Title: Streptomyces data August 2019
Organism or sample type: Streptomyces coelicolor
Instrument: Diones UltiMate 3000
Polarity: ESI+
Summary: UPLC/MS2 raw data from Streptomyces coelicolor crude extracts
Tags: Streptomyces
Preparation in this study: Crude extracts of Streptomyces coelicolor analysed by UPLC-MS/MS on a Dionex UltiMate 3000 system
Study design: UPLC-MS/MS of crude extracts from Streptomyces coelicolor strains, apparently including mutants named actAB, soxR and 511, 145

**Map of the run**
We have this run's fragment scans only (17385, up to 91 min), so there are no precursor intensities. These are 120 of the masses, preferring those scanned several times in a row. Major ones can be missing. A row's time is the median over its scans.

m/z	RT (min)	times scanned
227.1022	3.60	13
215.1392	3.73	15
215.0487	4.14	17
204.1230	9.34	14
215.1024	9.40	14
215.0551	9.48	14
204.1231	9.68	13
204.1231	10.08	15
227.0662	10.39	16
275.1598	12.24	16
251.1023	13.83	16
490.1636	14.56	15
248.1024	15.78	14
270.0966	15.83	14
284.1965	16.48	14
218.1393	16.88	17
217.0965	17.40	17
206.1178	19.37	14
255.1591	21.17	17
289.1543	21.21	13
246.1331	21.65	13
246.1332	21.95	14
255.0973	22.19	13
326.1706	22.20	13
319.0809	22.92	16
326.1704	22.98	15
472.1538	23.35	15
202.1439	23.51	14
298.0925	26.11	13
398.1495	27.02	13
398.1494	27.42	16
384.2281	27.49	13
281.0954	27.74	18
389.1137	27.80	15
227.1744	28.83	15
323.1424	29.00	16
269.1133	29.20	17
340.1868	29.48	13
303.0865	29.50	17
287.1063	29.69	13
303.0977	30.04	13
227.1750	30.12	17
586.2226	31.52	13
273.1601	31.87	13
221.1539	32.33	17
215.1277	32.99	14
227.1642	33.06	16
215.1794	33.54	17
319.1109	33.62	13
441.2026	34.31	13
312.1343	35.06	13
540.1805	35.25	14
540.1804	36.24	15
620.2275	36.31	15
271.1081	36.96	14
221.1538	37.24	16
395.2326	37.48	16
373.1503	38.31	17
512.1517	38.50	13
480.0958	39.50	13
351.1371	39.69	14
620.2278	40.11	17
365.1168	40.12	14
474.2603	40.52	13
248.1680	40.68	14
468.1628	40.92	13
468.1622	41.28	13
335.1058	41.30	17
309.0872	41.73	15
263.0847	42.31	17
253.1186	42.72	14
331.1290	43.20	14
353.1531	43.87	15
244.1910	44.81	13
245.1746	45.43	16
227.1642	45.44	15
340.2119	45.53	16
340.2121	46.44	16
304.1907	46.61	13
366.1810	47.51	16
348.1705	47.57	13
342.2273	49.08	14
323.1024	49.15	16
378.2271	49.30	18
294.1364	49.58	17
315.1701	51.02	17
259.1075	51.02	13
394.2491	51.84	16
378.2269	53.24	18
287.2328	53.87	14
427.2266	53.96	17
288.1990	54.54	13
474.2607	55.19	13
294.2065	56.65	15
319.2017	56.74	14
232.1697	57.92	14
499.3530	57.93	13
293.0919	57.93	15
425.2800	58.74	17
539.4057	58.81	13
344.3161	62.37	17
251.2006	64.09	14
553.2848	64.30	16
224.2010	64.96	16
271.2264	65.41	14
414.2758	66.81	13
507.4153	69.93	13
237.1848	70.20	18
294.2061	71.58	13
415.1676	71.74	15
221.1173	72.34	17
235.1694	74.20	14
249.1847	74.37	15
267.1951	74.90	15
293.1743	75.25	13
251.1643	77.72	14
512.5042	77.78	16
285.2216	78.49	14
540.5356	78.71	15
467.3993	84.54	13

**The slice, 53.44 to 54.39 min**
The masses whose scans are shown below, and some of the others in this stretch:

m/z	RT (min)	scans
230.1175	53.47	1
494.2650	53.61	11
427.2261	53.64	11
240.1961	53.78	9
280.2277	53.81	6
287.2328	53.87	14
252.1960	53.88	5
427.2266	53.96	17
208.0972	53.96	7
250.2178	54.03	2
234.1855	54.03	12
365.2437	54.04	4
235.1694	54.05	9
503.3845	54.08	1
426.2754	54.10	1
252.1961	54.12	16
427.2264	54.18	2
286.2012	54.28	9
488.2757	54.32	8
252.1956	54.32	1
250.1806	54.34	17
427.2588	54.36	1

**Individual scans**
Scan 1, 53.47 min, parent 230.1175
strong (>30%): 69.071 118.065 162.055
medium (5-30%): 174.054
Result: Ion C14H16NO2+, likely [M+H]+ of C14H15NO2; structure open. Confidence 0.99. Class: Indoles and derivatives.
Candidates for C14H15NO2 [M+H]+, with the chance of each: 1-(3-methylbut-2-enyl)indole-3-carboxylic acid, CC(C)=CCn1cc(C(=O)O)c2ccccc21 48%; something else 52%
Peaks: m/z 69.071 C5H9+; m/z 118.065 C8H8N+; m/z 162.055 C9H8NO2+; m/z 174.054 C10H8NO2+

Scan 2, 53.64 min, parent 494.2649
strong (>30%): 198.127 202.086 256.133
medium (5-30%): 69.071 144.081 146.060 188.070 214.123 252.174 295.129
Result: Ion C28H36N3O5+, likely [M+H]+ of C28H35N3O5; structure open. Confidence 0.85.
Peaks: m/z 69.071 C5H9+; m/z 144.081 C10H10N+; m/z 146.060 C9H8NO+; m/z 188.070 C11H10NO2+; m/z 198.127 C14H16N+; m/z 202.086 C12H12NO2+; m/z 214.123 C14H16NO+; m/z 252.174 C18H22N+; m/z 256.133 C16H18NO2+; m/z 295.129 C14H19N2O5+

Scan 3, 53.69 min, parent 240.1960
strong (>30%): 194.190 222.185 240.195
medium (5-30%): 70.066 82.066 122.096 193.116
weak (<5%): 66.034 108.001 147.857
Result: Composition C14H26NO2+; not identified further. Confidence 1.00.
Peaks: m/z 66.034 C4H4N+; m/z 70.066 C4H8N+; m/z 82.066 C5H8N+; m/z 122.096 C8H12N+; m/z 194.190 C13H24N+; m/z 222.185 C14H24NO+; m/z 240.195 precursor

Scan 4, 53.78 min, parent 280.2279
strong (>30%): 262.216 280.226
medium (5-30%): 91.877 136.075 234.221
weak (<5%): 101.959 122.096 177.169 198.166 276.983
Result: Ion C17H30NO2+, likely [M+H]+ of C17H29NO2; structure open. Confidence 0.85.
Peaks: m/z 136.075 C8H10NO+; m/z 234.221 C16H28N+; m/z 262.216 C17H28NO+; m/z 280.226 precursor

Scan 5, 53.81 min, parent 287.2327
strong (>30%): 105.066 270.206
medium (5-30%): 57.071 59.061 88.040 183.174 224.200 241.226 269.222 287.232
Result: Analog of Asn-C12:0 (CCCCCCCCCCCC(=O)NC(CC(N)=O)C(=O)O); mass difference -27.9949, -CO. 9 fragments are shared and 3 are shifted. Formula C15H30N2O3, [M+H]+. Treat the relationship as a lead only.
Peaks: m/z 59.061 C2H7N2+; m/z 88.040 C3H6NO2+; m/z 105.066 C3H9N2O2+; m/z 183.174 C12H23O+; m/z 269.222 C15H29N2O2+; m/z 270.206 C15H28NO3+; m/z 287.232 precursor

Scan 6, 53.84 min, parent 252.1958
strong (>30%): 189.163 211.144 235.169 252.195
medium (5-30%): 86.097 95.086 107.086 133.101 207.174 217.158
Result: Composition C15H26NO2+; not identified further. This scan alone may not settle the call. Confidence 0.98.
Peaks: m/z 95.086 C7H11+; m/z 107.086 C8H11+; m/z 133.101 C10H13+; m/z 189.163 C14H21+; m/z 207.174 C14H23O+; m/z 217.158 C15H21O+; m/z 235.169 C15H23O2+; m/z 252.195 precursor

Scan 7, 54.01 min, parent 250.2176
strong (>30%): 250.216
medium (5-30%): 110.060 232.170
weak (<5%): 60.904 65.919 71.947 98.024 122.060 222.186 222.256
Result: Ion formula probably C16H28NO+. This scan alone may not settle the call.

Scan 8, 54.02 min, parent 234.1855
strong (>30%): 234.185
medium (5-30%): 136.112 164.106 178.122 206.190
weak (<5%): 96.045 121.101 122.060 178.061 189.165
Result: Ion C15H24NO+, likely [M+H]+ of C15H23NO; structure open. Confidence 0.84.
Peaks: m/z 96.045 C5H6NO+; m/z 121.101 C9H13+; m/z 122.060 C7H8NO+; m/z 136.112 C9H14N+; m/z 164.106 C10H14NO+; m/z 178.122 C11H16NO+; m/z 189.165 C14H21+; m/z 206.190 C14H24N+; m/z 234.185 precursor

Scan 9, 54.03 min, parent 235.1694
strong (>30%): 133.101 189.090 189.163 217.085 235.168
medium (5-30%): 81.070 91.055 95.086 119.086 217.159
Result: Composition C15H23O2+; not identified further. May be an in-source fragment. Confidence 1.00.
Peaks: m/z 81.070 C6H9+; m/z 91.055 C7H7+; m/z 95.086 C7H11+; m/z 119.086 C9H11+; m/z 133.101 C10H13+; m/z 189.163 C14H21+; m/z 217.159 C15H21O+; m/z 235.168 precursor

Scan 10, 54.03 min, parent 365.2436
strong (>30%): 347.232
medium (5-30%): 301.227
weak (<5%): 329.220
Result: Ion C20H33N2O4+, likely [M+H]+ of C20H32N2O4; structure open. Confidence 0.95.
Candidates for C20H32N2O4 [M+H]+, with the chance of each: O=C(O)C1CC(C2CC(C(=O)O)C3CCCCC3N2)NC2CCCCC21 7%; O=C(O)CCCCCCCCCCCCCC(=O)Nc1ncccc1O (in silico) 4%; something else 89%
Peaks: m/z 301.227 C19H29N2O+; m/z 347.232 C20H31N2O3+

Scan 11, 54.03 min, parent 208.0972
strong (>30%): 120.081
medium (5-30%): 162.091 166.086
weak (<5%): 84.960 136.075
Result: Tentatively N-acetylphenylalanine, CC(=O)NC(Cc1ccccc1)C(=O)O (C11H13NO3, [M+H]+). Confidence 0.61. Class: Carboxylic acids and derivatives.
Candidates for C11H13NO3 [M+H]+, with the chance of each: N-acetylphenylalanine, CC(=O)NC(Cc1ccccc1)C(=O)O 61%; something else 39%
Peaks: m/z 120.081 C8H10N+; m/z 162.091 C10H12NO+; m/z 166.086 C9H12NO2+

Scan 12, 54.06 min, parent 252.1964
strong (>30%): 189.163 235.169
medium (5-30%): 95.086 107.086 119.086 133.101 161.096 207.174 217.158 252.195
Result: Level 3: related to the [M+NH4]+ ion of ilicic acid, C=C(C(=O)O)C1CCC2(C)CCCC(C)(O)C2C1, with -H2O (-18.0106 Da). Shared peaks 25, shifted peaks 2. That gives C15H26NO2+. The link is tentative.
Peaks: m/z 95.086 C7H11+; m/z 107.086 C8H11+; m/z 119.086 C9H11+; m/z 133.101 C10H13+; m/z 189.163 C14H21+; m/z 217.158 C15H21O+; m/z 235.169 C15H23O2+; m/z 252.195 precursor

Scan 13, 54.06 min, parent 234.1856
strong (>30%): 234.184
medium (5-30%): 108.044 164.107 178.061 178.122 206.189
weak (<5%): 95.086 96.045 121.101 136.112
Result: Composition C15H24NO+; not identified further. Confidence 1.00.
Peaks: m/z 95.086 C7H11+; m/z 96.045 C5H6NO+; m/z 108.044 C6H6NO+; m/z 121.101 C9H13+; m/z 136.112 C9H14N+; m/z 164.107 C10H14NO+; m/z 178.122 C11H16NO+; m/z 206.189 C14H24N+; m/z 234.184 precursor

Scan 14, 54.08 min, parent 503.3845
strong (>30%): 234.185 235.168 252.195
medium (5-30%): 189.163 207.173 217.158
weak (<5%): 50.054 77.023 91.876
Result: Tentative formulas, best first: C30H51N2O4+ 0.34. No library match.

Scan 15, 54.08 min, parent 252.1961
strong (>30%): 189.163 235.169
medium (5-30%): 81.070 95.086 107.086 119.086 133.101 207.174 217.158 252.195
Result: Composition C15H26NO2+; not identified further. Confidence 1.00.
Peaks: m/z 81.070 C6H9+; m/z 95.086 C7H11+; m/z 107.086 C8H11+; m/z 119.086 C9H11+; m/z 133.101 C10H13+; m/z 189.163 C14H21+; m/z 207.174 C14H23O+; m/z 217.158 C15H21O+; m/z 235.169 C15H23O2+; m/z 252.195 precursor

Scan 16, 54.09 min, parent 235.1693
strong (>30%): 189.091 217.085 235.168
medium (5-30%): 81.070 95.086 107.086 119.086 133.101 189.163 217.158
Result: Ion C15H23O2+, likely [M+H]+ of C15H22O2; structure open. Confidence 0.93.
Candidates for C15H22O2 [M+H]+, with the chance of each: CC1CCC2C(C)(C)C3CC(C(=O)O)=CC12C3 6%; CC1=C2CCC(C(=O)O)C23CCC(C3)C1(C)C 4%; CC1CCC2CC3=C(C(=O)O)CCC31C2(C)C 3%; C=C(C(=O)O)C1CC=C2CCCC(C)C2(C)C1 3%; something else 84%
Peaks: m/z 81.070 C6H9+; m/z 95.086 C7H11+; m/z 107.086 C8H11+; m/z 119.086 C9H11+; m/z 133.101 C10H13+; m/z 189.163 C14H21+; m/z 217.158 C15H21O+; m/z 235.168 precursor

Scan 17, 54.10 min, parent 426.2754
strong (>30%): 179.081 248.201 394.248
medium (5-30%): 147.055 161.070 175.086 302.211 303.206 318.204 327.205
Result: Ion C25H36N3O3+, likely [M+H]+ of C25H35N3O3; structure open. Confidence 0.86.
Peaks: m/z 147.055 C8H7N2O+; m/z 161.070 C9H9N2O+; m/z 175.086 C10H11N2O+; m/z 179.081 C9H11N2O2+; m/z 248.201 C16H26NO+; m/z 302.211 C19H28NO2+; m/z 303.206 C18H27N2O2+; m/z 318.204 C19H28NO3+; m/z 327.205 C20H27N2O2+; m/z 394.248 C24H32N3O2+

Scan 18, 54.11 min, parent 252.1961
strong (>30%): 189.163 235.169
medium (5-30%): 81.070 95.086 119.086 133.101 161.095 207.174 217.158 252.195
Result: Composition C15H26NO2+; not identified further. Confidence 1.00.
Peaks: m/z 81.070 C6H9+; m/z 95.086 C7H11+; m/z 119.086 C9H11+; m/z 133.101 C10H13+; m/z 189.163 C14H21+; m/z 207.174 C14H23O+; m/z 217.158 C15H21O+; m/z 235.169 C15H23O2+; m/z 252.195 precursor

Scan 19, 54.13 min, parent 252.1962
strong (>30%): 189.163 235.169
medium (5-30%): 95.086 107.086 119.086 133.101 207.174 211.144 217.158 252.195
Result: Composition C15H26NO2+; not identified further. Confidence 1.00.
Peaks: m/z 95.086 C7H11+; m/z 107.086 C8H11+; m/z 119.086 C9H11+; m/z 133.101 C10H13+; m/z 189.163 C14H21+; m/z 207.174 C14H23O+; m/z 217.158 C15H21O+; m/z 235.169 C15H23O2+; m/z 252.195 precursor

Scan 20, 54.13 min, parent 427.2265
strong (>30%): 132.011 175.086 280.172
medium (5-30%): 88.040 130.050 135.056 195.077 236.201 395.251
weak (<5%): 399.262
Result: Low-mass fragments fit 130.050 C5H8NO3+, 88.040 C3H6NO2+. Tentative formulas, best first: C21H35N2O5S+ 0.15. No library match.

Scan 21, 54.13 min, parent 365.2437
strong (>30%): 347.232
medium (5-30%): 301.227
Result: Ion C20H33N2O4+, likely [M+H]+ of C20H32N2O4; structure open. Confidence 0.95.
Candidates for C20H32N2O4 [M+H]+, with the chance of each: O=C(O)C1CC(C2CC(C(=O)O)C3CCCCC3N2)NC2CCCCC21 7%; O=C(O)CCCCCCCCCCCCCC(=O)Nc1ncccc1O (in silico) 4%; something else 89%
Peaks: m/z 301.227 C19H29N2O+; m/z 347.232 C20H31N2O3+

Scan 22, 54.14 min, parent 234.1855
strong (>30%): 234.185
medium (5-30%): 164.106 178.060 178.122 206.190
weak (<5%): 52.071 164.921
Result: Composition C15H24NO+; not identified further. Confidence 0.99.
Peaks: m/z 164.106 C10H14NO+; m/z 178.122 C11H16NO+; m/z 206.190 C14H24N+; m/z 234.185 precursor

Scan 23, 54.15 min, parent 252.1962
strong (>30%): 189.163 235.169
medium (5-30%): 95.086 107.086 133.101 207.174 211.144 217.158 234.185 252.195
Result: Composition C15H26NO2+; not identified further. Confidence 1.00.
Peaks: m/z 95.086 C7H11+; m/z 107.086 C8H11+; m/z 133.101 C10H13+; m/z 189.163 C14H21+; m/z 207.174 C14H23O+; m/z 217.158 C15H21O+; m/z 234.185 C15H24NO+; m/z 235.169 C15H23O2+; m/z 252.195 precursor

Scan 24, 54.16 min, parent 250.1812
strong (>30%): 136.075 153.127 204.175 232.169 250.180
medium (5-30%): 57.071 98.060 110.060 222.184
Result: Ion C15H24NO2+, likely [M+H]+ of C15H23NO2; structure open. Confidence 0.73.
Candidates for C15H23NO2 [M+H]+, with the chance of each: 4-(4,8-dimethyl-6-oxonon-4-enyl)-1,2-dihydropyrrol-5-one, CC(=CC(=O)CC(C)C)CCCC1=CCNC1=O 18%; CCCCCC(O)C=CCNc1ccc(O)cc1 18%; something else 64%
Peaks: m/z 57.071 C4H9+; m/z 98.060 C5H8NO+; m/z 110.060 C6H8NO+; m/z 136.075 C8H10NO+; m/z 153.127 C10H17O+; m/z 204.175 C14H22N+; m/z 222.184 C14H24NO+; m/z 232.169 C15H22NO+; m/z 250.180 precursor

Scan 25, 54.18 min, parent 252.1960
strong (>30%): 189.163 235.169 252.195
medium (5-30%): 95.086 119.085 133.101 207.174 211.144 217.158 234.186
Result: Composition C15H26NO2+; not identified further. Confidence 1.00.
Peaks: m/z 95.086 C7H11+; m/z 119.085 C9H11+; m/z 133.101 C10H13+; m/z 189.163 C14H21+; m/z 207.174 C14H23O+; m/z 217.158 C15H21O+; m/z 234.186 C15H24NO+; m/z 235.169 C15H23O2+; m/z 252.195 precursor

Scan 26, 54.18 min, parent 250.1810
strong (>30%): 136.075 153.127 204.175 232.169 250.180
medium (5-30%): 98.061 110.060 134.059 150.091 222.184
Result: Ion C15H24NO2+, likely [M+H]+ of C15H23NO2; structure open. Confidence 0.73.
Candidates for C15H23NO2 [M+H]+, with the chance of each: 4-(4,8-dimethyl-6-oxonon-4-enyl)-1,2-dihydropyrrol-5-one, CC(=CC(=O)CC(C)C)CCCC1=CCNC1=O 18%; CCCCCC(O)C=CCNc1ccc(O)cc1 18%; something else 64%
Peaks: m/z 98.061 C5H8NO+; m/z 110.060 C6H8NO+; m/z 134.059 C8H8NO+; m/z 136.075 C8H10NO+; m/z 150.091 C9H12NO+; m/z 153.127 C10H17O+; m/z 204.175 C14H22N+; m/z 222.184 C14H24NO+; m/z 232.169 C15H22NO+; m/z 250.180 precursor

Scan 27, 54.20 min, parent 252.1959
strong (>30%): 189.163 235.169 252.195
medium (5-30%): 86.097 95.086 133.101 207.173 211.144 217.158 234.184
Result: Composition C15H26NO2+; not identified further. Confidence 0.99.
Peaks: m/z 86.097 C5H12N+; m/z 95.086 C7H11+; m/z 133.101 C10H13+; m/z 189.163 C14H21+; m/z 207.173 C14H23O+; m/z 217.158 C15H21O+; m/z 234.184 C15H24NO+; m/z 235.169 C15H23O2+; m/z 252.195 precursor

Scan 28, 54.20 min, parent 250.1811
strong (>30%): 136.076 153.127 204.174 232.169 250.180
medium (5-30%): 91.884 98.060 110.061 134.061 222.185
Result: Ion C15H24NO2+, likely [M+H]+ of C15H23NO2; structure open. Confidence 0.72.
Candidates for C15H23NO2 [M+H]+, with the chance of each: 4-(4,8-dimethyl-6-oxonon-4-enyl)-1,2-dihydropyrrol-5-one, CC(=CC(=O)CC(C)C)CCCC1=CCNC1=O 18%; CCCCCC(O)C=CCNc1ccc(O)cc1 18%; something else 64%
Peaks: m/z 98.060 C5H8NO+; m/z 110.061 C6H8NO+; m/z 134.061 C8H8NO+; m/z 136.076 C8H10NO+; m/z 153.127 C10H17O+; m/z 204.174 C14H22N+; m/z 222.185 C14H24NO+; m/z 232.169 C15H22NO+; m/z 250.180 precursor

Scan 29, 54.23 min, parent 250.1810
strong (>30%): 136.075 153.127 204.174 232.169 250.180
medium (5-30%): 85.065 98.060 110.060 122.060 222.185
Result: Ion C15H24NO2+, likely [M+H]+ of C15H23NO2; structure open. Confidence 0.72.
Candidates for C15H23NO2 [M+H]+, with the chance of each: 4-(4,8-dimethyl-6-oxonon-4-enyl)-1,2-dihydropyrrol-5-one, CC(=CC(=O)CC(C)C)CCCC1=CCNC1=O 18%; CCCCCC(O)C=CCNc1ccc(O)cc1 18%; something else 64%
Peaks: m/z 85.065 C5H9O+; m/z 98.060 C5H8NO+; m/z 110.060 C6H8NO+; m/z 122.060 C7H8NO+; m/z 136.075 C8H10NO+; m/z 153.127 C10H17O+; m/z 204.174 C14H22N+; m/z 222.185 C14H24NO+; m/z 232.169 C15H22NO+; m/z 250.180 precursor

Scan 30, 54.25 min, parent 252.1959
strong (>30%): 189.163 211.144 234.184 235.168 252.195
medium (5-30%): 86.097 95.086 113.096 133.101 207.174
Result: Composition C15H26NO2+; not identified further. Confidence 0.99.
Peaks: m/z 86.097 C5H12N+; m/z 95.086 C7H11+; m/z 113.096 C7H13O+; m/z 133.101 C10H13+; m/z 189.163 C14H21+; m/z 207.174 C14H23O+; m/z 234.184 C15H24NO+; m/z 235.168 C15H23O2+; m/z 252.195 precursor

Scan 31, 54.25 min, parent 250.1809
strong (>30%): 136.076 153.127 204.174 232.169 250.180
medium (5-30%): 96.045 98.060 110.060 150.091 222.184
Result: Ion C15H24NO2+, likely [M+H]+ of C15H23NO2; structure open. Confidence 0.73.
Candidates for C15H23NO2 [M+H]+, with the chance of each: 4-(4,8-dimethyl-6-oxonon-4-enyl)-1,2-dihydropyrrol-5-one, CC(=CC(=O)CC(C)C)CCCC1=CCNC1=O 18%; CCCCCC(O)C=CCNc1ccc(O)cc1 18%; something else 64%
Peaks: m/z 96.045 C5H6NO+; m/z 98.060 C5H8NO+; m/z 110.060 C6H8NO+; m/z 136.076 C8H10NO+; m/z 150.091 C9H12NO+; m/z 153.127 C10H17O+; m/z 204.174 C14H22N+; m/z 222.184 C14H24NO+; m/z 232.169 C15H22NO+; m/z 250.180 precursor

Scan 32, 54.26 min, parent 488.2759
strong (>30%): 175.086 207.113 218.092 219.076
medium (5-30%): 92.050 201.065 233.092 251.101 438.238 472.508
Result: Low-mass fragments fit 92.050 C6H6N+. Tentative formulas, best first: C22H44NNaO7P+ 0.12. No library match.

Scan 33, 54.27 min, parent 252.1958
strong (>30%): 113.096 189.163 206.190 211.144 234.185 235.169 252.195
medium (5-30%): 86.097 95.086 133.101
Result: Composition C15H26NO2+; not identified further. Confidence 0.99.
Peaks: m/z 86.097 C5H12N+; m/z 95.086 C7H11+; m/z 113.096 C7H13O+; m/z 133.101 C10H13+; m/z 189.163 C14H21+; m/z 206.190 C14H24N+; m/z 234.185 C15H24NO+; m/z 235.169 C15H23O2+; m/z 252.195 precursor

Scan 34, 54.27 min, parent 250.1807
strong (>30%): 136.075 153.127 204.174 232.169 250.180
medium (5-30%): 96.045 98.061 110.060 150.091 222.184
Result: Ion C15H24NO2+, likely [M+H]+ of C15H23NO2; structure open. Confidence 0.73.
Candidates for C15H23NO2 [M+H]+, with the chance of each: 4-(4,8-dimethyl-6-oxonon-4-enyl)-1,2-dihydropyrrol-5-one, CC(=CC(=O)CC(C)C)CCCC1=CCNC1=O 18%; CCCCCC(O)C=CCNc1ccc(O)cc1 18%; something else 64%
Peaks: m/z 96.045 C5H6NO+; m/z 98.061 C5H8NO+; m/z 110.060 C6H8NO+; m/z 136.075 C8H10NO+; m/z 150.091 C9H12NO+; m/z 153.127 C10H17O+; m/z 204.174 C14H22N+; m/z 222.184 C14H24NO+; m/z 232.169 C15H22NO+; m/z 250.180 precursor

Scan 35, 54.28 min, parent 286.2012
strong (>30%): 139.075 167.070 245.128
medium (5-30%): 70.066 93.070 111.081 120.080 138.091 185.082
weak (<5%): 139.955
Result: Ion formula probably C15H28NO4+. Confidence 0.62.
Peaks: m/z 70.066 C4H8N+; m/z 93.070 C7H9+; m/z 111.081 C7H11O+; m/z 120.080 C8H10N+; m/z 138.091 C8H12NO+; m/z 139.075 C8H11O2+

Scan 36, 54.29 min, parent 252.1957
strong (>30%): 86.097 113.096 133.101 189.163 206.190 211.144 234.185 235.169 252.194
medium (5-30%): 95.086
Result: Composition C15H26NO2+; not identified further. Confidence 0.99.
Peaks: m/z 86.097 C5H12N+; m/z 95.086 C7H11+; m/z 113.096 C7H13O+; m/z 133.101 C10H13+; m/z 189.163 C14H21+; m/z 206.190 C14H24N+; m/z 234.185 C15H24NO+; m/z 235.169 C15H23O2+; m/z 252.194 precursor

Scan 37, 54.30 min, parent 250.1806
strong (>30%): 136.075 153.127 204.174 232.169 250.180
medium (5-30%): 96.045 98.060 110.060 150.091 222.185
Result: Ion C15H24NO2+, likely [M+H]+ of C15H23NO2; structure open. Confidence 0.73.
Candidates for C15H23NO2 [M+H]+, with the chance of each: 4-(4,8-dimethyl-6-oxonon-4-enyl)-1,2-dihydropyrrol-5-one, CC(=CC(=O)CC(C)C)CCCC1=CCNC1=O 18%; CCCCCC(O)C=CCNc1ccc(O)cc1 18%; something else 64%
Peaks: m/z 96.045 C5H6NO+; m/z 98.060 C5H8NO+; m/z 110.060 C6H8NO+; m/z 136.075 C8H10NO+; m/z 150.091 C9H12NO+; m/z 153.127 C10H17O+; m/z 204.174 C14H22N+; m/z 222.185 C14H24NO+; m/z 232.169 C15H22NO+; m/z 250.180 precursor

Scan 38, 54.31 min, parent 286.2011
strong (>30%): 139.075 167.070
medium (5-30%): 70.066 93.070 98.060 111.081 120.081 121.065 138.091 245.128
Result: Ion formula probably C15H28NO4+. Confidence 0.62.
Peaks: m/z 70.066 C4H8N+; m/z 93.070 C7H9+; m/z 98.060 C5H8NO+; m/z 111.081 C7H11O+; m/z 120.081 C8H10N+; m/z 121.065 C8H9O+; m/z 138.091 C8H12NO+; m/z 139.075 C8H11O2+

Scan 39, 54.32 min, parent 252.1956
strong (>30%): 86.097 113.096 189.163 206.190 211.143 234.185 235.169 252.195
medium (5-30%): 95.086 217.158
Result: Composition C15H26NO2+; not identified further. Confidence 0.99.
Peaks: m/z 86.097 C5H12N+; m/z 95.086 C7H11+; m/z 113.096 C7H13O+; m/z 189.163 C14H21+; m/z 206.190 C14H24N+; m/z 217.158 C15H21O+; m/z 234.185 C15H24NO+; m/z 235.169 C15H23O2+; m/z 252.195 precursor

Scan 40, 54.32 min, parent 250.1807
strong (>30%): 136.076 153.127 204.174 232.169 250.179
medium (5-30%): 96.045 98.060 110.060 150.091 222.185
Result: Ion C15H24NO2+, likely [M+H]+ of C15H23NO2; structure open. Confidence 0.72.
Candidates for C15H23NO2 [M+H]+, with the chance of each: 4-(4,8-dimethyl-6-oxonon-4-enyl)-1,2-dihydropyrrol-5-one, CC(=CC(=O)CC(C)C)CCCC1=CCNC1=O 18%; CCCCCC(O)C=CCNc1ccc(O)cc1 18%; something else 64%
Peaks: m/z 96.045 C5H6NO+; m/z 98.060 C5H8NO+; m/z 110.060 C6H8NO+; m/z 136.076 C8H10NO+; m/z 150.091 C9H12NO+; m/z 153.127 C10H17O+; m/z 204.174 C14H22N+; m/z 222.185 C14H24NO+; m/z 232.169 C15H22NO+; m/z 250.179 precursor

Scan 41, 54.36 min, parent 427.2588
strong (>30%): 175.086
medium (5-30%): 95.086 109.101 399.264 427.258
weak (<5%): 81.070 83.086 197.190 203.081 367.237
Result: Ion formula probably C25H35N2O4+. This scan alone may not settle the call. Confidence 0.72.
Candidates for C25H34N2O4 [M+H]+, with the chance of each: CCCCCCCCCCCC1=C(O)C(=O)C=C(Nc2ccc(NC(C)=O)cc2)C1=O 26%; something else 74%
Peaks: m/z 83.086 C6H11+; m/z 95.086 C7H11+; m/z 109.101 C8H13+; m/z 175.086 C10H11N2O+; m/z 197.190 C13H25O+; m/z 203.081 C11H11N2O2+; m/z 367.237 C23H31N2O2+; m/z 399.264 C24H35N2O3+; m/z 427.258 precursor

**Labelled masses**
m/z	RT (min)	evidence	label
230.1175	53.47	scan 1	probably C14H15NO2 [M+H]+
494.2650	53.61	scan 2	probably C28H35N3O5 [M+H]+
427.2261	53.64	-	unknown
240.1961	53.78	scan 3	C14H26NO2+
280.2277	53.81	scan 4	probably C17H29NO2 [M+H]+
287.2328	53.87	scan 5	probably C15H30N2O3 [M+H]+
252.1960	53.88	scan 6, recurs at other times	probably C15H26NO2+ (perhaps background, or a peak's tail)
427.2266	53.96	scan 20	unknown
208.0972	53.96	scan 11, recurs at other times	tentatively N-acetylphenylalanine, C11H13NO3 [M+H]+ (perhaps background, or a peak's tail)
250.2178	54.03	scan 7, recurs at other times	tentatively C16H28NO+ (perhaps background, or a peak's tail)
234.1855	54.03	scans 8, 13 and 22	probably C15H23NO [M+H]+
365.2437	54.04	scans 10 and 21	probably C20H32N2O4 [M+H]+
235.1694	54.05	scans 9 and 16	probably C15H22O2 [M+H]+
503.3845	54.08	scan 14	unknown
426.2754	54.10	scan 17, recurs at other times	probably C25H35N3O3 [M+H]+ (perhaps background, or a peak's tail)
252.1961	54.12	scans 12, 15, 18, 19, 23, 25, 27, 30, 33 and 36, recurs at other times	C15H26NO2+ (perhaps background, or a peak's tail)
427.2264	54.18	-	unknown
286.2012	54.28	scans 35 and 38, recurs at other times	tentatively C15H28NO4+ (perhaps background, or a peak's tail)
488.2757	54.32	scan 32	unknown
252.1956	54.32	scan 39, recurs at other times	C15H26NO2+ (perhaps background, or a peak's tail)
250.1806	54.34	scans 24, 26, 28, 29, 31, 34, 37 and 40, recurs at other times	probably C15H23NO2 [M+H]+ (perhaps background, or a peak's tail)
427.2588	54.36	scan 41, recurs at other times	tentatively C25H35N2O4+ (perhaps background, or a peak's tail)